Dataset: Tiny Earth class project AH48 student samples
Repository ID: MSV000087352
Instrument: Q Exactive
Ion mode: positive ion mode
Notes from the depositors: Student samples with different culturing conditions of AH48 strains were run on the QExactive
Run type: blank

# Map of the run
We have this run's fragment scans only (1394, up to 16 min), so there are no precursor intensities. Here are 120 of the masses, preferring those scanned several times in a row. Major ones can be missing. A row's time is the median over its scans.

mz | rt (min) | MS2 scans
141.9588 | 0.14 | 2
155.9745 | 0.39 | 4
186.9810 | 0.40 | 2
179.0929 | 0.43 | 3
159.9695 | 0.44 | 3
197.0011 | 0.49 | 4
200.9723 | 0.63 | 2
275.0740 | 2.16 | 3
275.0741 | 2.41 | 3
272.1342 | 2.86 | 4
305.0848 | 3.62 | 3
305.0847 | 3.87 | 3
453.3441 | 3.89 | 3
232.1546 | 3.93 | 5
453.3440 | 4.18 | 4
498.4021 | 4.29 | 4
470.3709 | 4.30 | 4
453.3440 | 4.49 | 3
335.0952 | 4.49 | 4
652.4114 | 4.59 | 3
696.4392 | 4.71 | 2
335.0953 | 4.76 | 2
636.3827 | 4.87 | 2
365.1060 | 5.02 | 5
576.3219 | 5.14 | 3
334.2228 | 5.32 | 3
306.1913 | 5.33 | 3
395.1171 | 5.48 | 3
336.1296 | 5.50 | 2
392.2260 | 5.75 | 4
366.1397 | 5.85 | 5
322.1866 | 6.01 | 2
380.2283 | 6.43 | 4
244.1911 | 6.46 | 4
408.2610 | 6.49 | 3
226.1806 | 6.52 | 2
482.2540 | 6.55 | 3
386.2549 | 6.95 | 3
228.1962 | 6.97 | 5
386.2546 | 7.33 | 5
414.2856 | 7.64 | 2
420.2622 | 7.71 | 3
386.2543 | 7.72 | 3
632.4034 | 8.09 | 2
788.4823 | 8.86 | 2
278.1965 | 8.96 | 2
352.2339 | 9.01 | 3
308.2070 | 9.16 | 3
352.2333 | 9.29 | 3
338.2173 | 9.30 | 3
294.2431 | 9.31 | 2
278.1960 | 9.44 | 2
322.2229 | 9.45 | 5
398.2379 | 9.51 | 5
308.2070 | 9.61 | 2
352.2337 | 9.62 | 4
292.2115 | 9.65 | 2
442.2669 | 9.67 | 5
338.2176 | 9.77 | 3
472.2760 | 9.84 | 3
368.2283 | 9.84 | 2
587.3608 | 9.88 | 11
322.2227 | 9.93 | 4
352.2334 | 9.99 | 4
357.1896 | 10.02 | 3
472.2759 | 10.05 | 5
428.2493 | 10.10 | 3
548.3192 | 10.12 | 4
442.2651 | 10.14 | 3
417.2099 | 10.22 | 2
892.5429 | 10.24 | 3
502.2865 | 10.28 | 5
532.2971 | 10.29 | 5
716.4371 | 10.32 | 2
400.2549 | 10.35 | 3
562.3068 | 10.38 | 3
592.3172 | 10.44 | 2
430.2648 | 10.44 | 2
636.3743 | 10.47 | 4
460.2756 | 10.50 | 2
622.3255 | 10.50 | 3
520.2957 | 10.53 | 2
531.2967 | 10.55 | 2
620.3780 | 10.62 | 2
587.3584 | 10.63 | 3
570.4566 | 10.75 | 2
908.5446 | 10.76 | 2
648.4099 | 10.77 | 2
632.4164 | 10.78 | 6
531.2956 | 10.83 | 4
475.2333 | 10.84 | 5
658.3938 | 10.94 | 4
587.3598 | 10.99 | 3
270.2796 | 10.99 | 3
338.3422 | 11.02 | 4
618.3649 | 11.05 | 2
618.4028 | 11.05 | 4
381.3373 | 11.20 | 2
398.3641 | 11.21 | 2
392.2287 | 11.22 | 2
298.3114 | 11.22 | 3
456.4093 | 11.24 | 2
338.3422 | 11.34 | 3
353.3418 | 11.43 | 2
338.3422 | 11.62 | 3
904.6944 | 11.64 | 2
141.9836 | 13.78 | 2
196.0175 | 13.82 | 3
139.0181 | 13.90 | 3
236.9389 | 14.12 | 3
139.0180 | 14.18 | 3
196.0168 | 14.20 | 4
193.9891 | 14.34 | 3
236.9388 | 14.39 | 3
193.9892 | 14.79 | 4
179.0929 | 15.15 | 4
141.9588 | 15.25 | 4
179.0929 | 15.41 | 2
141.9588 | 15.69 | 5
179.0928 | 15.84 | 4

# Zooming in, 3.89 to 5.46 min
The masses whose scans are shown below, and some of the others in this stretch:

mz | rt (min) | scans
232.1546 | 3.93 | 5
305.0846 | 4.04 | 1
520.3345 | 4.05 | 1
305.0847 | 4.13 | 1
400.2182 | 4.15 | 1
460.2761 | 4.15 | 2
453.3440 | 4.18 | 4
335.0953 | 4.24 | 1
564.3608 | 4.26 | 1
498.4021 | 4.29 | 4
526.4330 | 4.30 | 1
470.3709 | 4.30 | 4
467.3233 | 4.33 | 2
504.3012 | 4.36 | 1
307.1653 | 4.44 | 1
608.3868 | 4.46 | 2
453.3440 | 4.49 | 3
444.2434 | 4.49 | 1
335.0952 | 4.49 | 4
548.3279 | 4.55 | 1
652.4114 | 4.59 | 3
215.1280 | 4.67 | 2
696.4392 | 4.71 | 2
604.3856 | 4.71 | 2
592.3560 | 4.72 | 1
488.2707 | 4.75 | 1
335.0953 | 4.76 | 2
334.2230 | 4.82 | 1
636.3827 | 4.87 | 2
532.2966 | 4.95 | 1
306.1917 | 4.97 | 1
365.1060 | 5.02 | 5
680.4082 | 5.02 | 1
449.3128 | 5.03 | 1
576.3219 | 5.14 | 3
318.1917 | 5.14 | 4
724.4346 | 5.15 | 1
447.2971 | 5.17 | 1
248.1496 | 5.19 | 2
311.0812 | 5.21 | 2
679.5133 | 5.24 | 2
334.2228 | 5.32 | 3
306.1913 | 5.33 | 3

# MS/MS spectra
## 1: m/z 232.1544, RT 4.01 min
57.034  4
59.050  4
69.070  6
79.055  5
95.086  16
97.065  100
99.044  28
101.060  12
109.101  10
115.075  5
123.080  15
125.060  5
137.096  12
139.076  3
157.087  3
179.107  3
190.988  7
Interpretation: Peaks explained: 123.080 C8H11O+, 99.044 C5H7O2+, 97.065 C6H9O+, 95.086 C7H11+. Ion C11H22NO4+, likely [M+NH4]+ of C11H18O4; structure open. Estimated probability 0.95.

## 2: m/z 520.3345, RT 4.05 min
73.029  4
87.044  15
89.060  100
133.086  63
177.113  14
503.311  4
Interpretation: C22H46O12, seen as [M+NH4]+. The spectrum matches undecaethylene glycol, OCCOCCOCCOCCOCCOCCOCCOCCOCCOCCOCCO (MSI level 2). A positional isomer or stereoisomer could give the same spectrum. (Organooxygen compounds)

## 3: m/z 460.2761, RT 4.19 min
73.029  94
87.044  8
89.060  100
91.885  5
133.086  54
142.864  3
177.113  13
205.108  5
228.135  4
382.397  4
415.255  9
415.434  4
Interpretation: Ion C19H42NO11+, likely [M+NH4]+ of C19H38O11; structure open. Estimated probability 0.96. Class: Carboxylic acids and derivatives.
Possible structures for C19H38O11 [M+NH4]+ (probability):
O=COCCOCCOCCOCCOCCOCCOCCOCCOCCO (in silico): 0.21
something else: 0.79

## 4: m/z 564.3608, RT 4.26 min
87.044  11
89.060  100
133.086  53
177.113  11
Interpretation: C24H50O13, [M+NH4]+: dodecaethylene glycol or an isomer (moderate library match). C(COCCOCCOCCOCCO)OCCOCCOCCOCCOCCOCCOCCO. Class: Organooxygen compounds.

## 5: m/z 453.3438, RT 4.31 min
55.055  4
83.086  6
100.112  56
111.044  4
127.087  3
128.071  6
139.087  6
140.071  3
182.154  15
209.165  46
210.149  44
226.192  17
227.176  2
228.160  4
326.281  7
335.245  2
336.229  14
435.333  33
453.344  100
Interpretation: Ion formula C24H45N4O4+; adduct and structure open. Estimated probability 1.00. Class: Lactams.

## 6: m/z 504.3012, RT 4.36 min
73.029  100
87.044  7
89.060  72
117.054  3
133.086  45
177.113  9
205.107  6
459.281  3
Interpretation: Fragments: 177.113 C8H17O4+, 133.086 C6H13O3+, 89.060 C4H9O2+, 73.029 C3H5O2+. Level 3: related to the [M+NH4]+ ion of undecaethylene glycol, OCCOCCOCCOCCOCCOCCOCCOCCOCCOCCOCCO, with -CH4 (-16.0313 Da). Ion C21H46NO12+, neutral C21H42O12. The link is tentative.

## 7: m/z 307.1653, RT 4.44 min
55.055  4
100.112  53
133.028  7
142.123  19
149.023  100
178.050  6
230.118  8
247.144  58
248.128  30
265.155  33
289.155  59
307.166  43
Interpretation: Fragment formulas: 289.155 C16H21N2O3+, 149.023 C8H5O3+. Ion C16H23N2O4+, likely [M+H]+ of C16H22N2O4; structure open. Estimated probability 0.94. Class: Benzene and substituted derivatives.

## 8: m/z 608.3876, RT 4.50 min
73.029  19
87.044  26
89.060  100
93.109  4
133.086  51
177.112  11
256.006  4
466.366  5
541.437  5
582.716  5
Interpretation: C26H54O14, seen as [M+NH4]+; assigned to HO-PEG13-OH, OCCOCCOCCOCCOCCOCCOCCOCCOCCOCCOCCOCCOCCO. Estimated probability 0.95. Class: Organooxygen compounds.
Possible structures for C26H54O14 [M+NH4]+ (probability):
HO-PEG13-OH, OCCOCCOCCOCCOCCOCCOCCOCCOCCOCCOCCOCCOCCO: 0.95
something else: 0.05

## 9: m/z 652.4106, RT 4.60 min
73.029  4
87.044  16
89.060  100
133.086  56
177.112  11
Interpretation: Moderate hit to HO-PEG14-OH, OCCOCCOCCOCCOCCOCCOCCOCCOCCOCCOCCOCCOCCOCCO; C28H58O15 as [M+NH4]+. The formula is firmer than the structure.

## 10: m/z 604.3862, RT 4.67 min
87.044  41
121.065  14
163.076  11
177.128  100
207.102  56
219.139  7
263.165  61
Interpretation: [M+NH4]+ of C34H50O8: Cc1cc(CCC(=O)OCCOCCOCCOC(=O)CCc2cc(C)c(O)c(C(C)(C)C)c2)cc(C(C)(C)C)c1O, or an isomer much like it. Estimated probability 0.94. Class: Benzene and substituted derivatives.
Possible structures for C34H50O8 [M+NH4]+ (probability):
Cc1cc(CCC(=O)OCCOCCOCCOC(=O)CCc2cc(C)c(O)c(C(C)(C)C)c2)cc(C(C)(C)C)c1O: 0.42
something else: 0.58

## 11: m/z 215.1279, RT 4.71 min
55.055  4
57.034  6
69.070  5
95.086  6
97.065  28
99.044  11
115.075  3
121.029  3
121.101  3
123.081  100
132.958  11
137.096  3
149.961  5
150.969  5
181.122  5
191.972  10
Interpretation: Peaks explained: 123.081 C8H11O+, 99.044 C5H7O2+, 97.065 C6H9O+. Ion C11H19O4+, likely [M+H]+ of C11H18O4; structure open. Estimated probability 0.92.

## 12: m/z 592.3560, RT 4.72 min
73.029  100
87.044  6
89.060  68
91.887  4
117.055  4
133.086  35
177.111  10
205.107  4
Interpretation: Ion C25H54NO14+, likely [M+NH4]+ of C25H50O14; structure open. Estimated probability 0.97. Class: Carboxylic acids and derivatives.
Possible structures for C25H50O14 [M+NH4]+ (probability):
O=COCCOCCOCCOCCOCCOCCOCCOCCOCCOCCOCCOCCO (in silico): 0.19
COC(=O)COCCOCCOCCOCCOCCOCCOCCOCCOCCOCCOCCO: 0.05
O=C(O)CCOCCOCCOCCOCCOCCOCCOCCOCCOCCOCCOCCO: 0.04
something else: 0.72

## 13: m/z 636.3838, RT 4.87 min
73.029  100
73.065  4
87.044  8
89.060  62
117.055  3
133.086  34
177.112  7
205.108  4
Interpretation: Ion C27H58NO15+, likely [M+NH4]+ of C27H54O15; structure open. Estimated probability 0.98. Class: Carboxylic acids and derivatives.
Possible structures for C27H54O15 [M+NH4]+ (probability):
O=C(O)CCOCCOCCOCCOCCOCCOCCOCCOCCOCCOCCOCCOCCO: 0.16
O=COCCOCCOCCOCCOCCOCCOCCOCCOCCOCCOCCOCCOCCO (in silico): 0.11
COC(=O)COCCOCCOCCOCCOCCOCCOCCOCCOCCOCCOCCOCCO: 0.07
something else: 0.66

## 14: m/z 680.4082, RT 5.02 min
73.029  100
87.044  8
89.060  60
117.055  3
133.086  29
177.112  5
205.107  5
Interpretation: Assigned ions: 205.107 C9H17O5+, 177.112 C8H17O4+, 133.086 C6H13O3+, 89.060 C4H9O2+, 87.044 C4H7O2+, 73.029 C3H5O2+. Ion C29H62NO16+, likely [M+NH4]+ of C29H58O16; structure open. Estimated probability 0.91. Class: Carboxylic acids and derivatives.
Possible structures for C29H58O16 [M+NH4]+ (probability):
O=COCCOCCOCCOCCOCCOCCOCCOCCOCCOCCOCCOCCOCCOCCO (in silico): 0.18
O=C(O)CCOCCOCCOCCOCCOCCOCCOCCOCCOCCOCCOCCOCCOCCO: 0.07
COC(=O)COCCOCCOCCOCCOCCOCCOCCOCCOCCOCCOCCOCCOCCO: 0.04
something else: 0.71

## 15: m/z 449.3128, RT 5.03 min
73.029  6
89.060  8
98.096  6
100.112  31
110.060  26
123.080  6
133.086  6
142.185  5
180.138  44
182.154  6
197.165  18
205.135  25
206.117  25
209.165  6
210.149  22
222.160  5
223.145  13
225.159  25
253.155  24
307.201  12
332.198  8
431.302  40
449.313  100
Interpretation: Ion formula C24H41N4O4+; adduct and structure open. Estimated probability 0.99.

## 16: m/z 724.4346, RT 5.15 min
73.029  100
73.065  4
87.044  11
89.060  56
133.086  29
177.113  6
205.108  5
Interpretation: Assigned product ions: 133.086 C6H13O3+, 89.060 C4H9O2+, 87.044 C4H7O2+, 73.029 C3H5O2+. Ion C31H66NO17+, likely [M+NH4]+ of C31H62O17; structure open. Estimated probability 0.82. Class: Carboxylic acids and derivatives.
Possible structures for C31H62O17 [M+NH4]+ (probability):
O=C(O)CCOCCOCCOCCOCCOCCOCCOCCOCCOCCOCCOCCOCCOCCOCCO: 0.15
O=COCCOCCOCCOCCOCCOCCOCCOCCOCCOCCOCCOCCOCCOCCOCCO (in silico): 0.10
COC(=O)COCCOCCOCCOCCOCCOCCOCCOCCOCCOCCOCCOCCOCCOCCO: 0.08
something else: 0.67

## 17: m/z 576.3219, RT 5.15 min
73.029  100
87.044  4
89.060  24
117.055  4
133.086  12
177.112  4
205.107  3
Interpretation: Peaks explained: 177.112 C8H17O4+, 133.086 C6H13O3+, 89.060 C4H9O2+, 87.044 C4H7O2+, 73.029 C3H5O2+. Ion C24H50NO14+, likely [M+NH4]+ of C24H46O14; structure open. Estimated probability 0.76. Class: Carboxylic acids and derivatives.
Possible structures for C24H46O14 [M+NH4]+ (probability):
O=COCCOCCOCCOCCOCCOCCOCCOCCOCCOCCOCCOC=O (in silico): 0.14
O=C(O)CCOCCOCCOCCOCCOCCOCCOCCOCCOCCOCCC(=O)O: 0.12
something else: 0.74

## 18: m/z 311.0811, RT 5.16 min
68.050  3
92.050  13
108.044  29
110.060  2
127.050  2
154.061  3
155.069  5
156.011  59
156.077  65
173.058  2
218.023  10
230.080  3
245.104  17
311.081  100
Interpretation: C12H14N4O4S, seen as [M+H]+. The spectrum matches Sulfadimethoxine, COc1cc(NS(=O)(=O)c2ccc(N)cc2)nc(OC)n1 (MSI level 2). The isomer Sulfadoxine (COc1ncnc(NS(=O)(=O)c2ccc(N)cc2)c1OC) fits about as well. Compound class: Benzene and substituted derivatives.

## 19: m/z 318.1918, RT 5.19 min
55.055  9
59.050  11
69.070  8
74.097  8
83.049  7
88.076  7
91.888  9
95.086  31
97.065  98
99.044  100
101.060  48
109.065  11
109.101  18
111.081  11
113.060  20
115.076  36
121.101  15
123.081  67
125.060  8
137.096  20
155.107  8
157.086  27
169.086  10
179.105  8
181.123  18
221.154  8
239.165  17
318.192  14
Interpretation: Ion C15H28NO6+, likely [M+NH4]+ of C15H24O6; structure open. Estimated probability 0.87.
Possible structures for C15H24O6 [M+NH4]+ (probability):
CC=COC1C(C2COC(C)(C)O2)OC2OC(C)(C)OC21: 0.11
something else: 0.89

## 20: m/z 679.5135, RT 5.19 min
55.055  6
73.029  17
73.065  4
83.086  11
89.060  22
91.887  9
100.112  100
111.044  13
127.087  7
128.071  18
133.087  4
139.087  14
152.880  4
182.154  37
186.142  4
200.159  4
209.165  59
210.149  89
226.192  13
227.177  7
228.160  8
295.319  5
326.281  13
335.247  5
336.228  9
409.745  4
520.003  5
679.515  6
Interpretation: [M+H]+ of C36H66N6O6; a weak lead is O=C1CCCCC(=O)NCCCCCCNC(=O)CCCCC(=O)NCCCCCCNC(=O)CCCCC(=O)NCCCCCCN1 or something close to it. Estimated probability 0.51. Class: Lactams.
Possible structures for C36H66N6O6 [M+H]+ (probability):
O=C1CCCCC(=O)NCCCCCCNC(=O)CCCCC(=O)NCCCCCCNC(=O)CCCCC(=O)NCCCCCCN1: 0.35
something else: 0.65

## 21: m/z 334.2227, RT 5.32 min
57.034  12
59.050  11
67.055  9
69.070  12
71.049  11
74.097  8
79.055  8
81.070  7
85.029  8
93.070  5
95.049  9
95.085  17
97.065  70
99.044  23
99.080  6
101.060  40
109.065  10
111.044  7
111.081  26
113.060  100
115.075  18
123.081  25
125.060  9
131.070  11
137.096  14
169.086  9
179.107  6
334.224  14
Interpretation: Ion C16H32NO6+, likely [M+NH4]+ of C16H28O6; structure open. Estimated probability 0.87.

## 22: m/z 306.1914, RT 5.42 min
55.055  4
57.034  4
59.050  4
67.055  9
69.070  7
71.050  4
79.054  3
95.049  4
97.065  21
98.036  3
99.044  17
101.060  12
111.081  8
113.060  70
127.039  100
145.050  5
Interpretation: Ion formula probably C14H28NO6+. Estimated probability 0.51.

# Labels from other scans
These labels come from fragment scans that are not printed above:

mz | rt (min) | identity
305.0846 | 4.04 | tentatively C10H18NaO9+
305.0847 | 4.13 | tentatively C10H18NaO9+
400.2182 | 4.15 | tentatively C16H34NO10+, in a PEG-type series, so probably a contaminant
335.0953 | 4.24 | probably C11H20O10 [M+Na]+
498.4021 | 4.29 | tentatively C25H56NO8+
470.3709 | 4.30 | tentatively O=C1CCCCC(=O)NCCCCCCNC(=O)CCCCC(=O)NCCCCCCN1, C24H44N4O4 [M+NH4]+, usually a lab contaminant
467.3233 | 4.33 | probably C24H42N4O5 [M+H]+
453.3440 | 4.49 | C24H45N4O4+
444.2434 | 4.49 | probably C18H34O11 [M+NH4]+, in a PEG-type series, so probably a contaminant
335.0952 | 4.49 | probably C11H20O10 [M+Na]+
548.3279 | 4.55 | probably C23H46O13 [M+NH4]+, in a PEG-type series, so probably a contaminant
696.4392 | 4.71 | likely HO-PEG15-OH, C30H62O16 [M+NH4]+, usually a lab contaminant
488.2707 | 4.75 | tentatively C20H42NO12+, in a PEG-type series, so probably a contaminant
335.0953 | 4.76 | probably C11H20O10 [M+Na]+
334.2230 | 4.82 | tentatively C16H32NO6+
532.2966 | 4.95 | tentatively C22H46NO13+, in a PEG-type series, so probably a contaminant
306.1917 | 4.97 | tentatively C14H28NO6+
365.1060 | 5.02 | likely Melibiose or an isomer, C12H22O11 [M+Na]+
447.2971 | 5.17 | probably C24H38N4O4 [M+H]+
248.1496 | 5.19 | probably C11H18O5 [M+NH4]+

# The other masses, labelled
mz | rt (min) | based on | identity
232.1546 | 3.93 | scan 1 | probably C11H18O4 [M+NH4]+
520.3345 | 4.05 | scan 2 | putatively undecaethylene glycol, C22H46O12 [M+NH4]+, usually a lab contaminant
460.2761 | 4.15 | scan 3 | probably C19H38O11 [M+NH4]+, in a PEG-type series, so probably a contaminant
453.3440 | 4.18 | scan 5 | C24H45N4O4+
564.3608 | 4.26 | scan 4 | tentatively dodecaethylene glycol or an isomer, C24H50O13 [M+NH4]+, usually a lab contaminant
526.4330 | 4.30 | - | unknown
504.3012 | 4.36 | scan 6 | probably C21H42O12 [M+NH4]+, in a PEG-type series, so probably a contaminant
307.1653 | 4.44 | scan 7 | probably C16H22N2O4 [M+H]+
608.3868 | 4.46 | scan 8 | HO-PEG13-OH, C26H54O14 [M+NH4]+, usually a lab contaminant
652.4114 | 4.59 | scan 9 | tentatively HO-PEG14-OH or an isomer, C28H58O15 [M+NH4]+, usually a lab contaminant
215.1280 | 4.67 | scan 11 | probably C11H18O4 [M+H]+
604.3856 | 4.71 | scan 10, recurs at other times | Cc1cc(CCC(=O)OCCOCCOCCOC(=O)CCc2cc(C)c(O)c(C(C)(C)C)c2)cc(C(C)(C)C)c1O or an isomer, C34H50O8 [M+NH4]+, usually a lab contaminant (perhaps background, or a peak's tail)
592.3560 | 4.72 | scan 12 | probably C25H50O14 [M+NH4]+, in a PEG-type series, so probably a contaminant
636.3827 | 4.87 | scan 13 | probably C27H54O15 [M+NH4]+, in a PEG-type series, so probably a contaminant
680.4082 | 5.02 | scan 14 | probably C29H58O16 [M+NH4]+, in a PEG-type series, so probably a contaminant
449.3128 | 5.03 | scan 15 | C24H41N4O4+
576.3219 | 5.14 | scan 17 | probably C24H46O14 [M+NH4]+, in a PEG-type series, so probably a contaminant
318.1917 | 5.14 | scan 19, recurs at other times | probably C15H24O6 [M+NH4]+ (perhaps background, or a peak's tail)
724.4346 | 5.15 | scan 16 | probably C31H62O17 [M+NH4]+, in a PEG-type series, so probably a contaminant
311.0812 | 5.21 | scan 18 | putatively Sulfadimethoxine or an isomer, C12H14N4O4S [M+H]+, often an added standard
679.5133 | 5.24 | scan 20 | tentatively O=C1CCCCC(=O)NCCCCCCNC(=O)CCCCC(=O)NCCCCCCNC(=O)CCCCC(=O)NCCCCCCN1 or an isomer, C36H66N6O6 [M+H]+, usually a lab contaminant
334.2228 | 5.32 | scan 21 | probably C16H28O6 [M+NH4]+
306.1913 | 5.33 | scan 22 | tentatively C14H28NO6+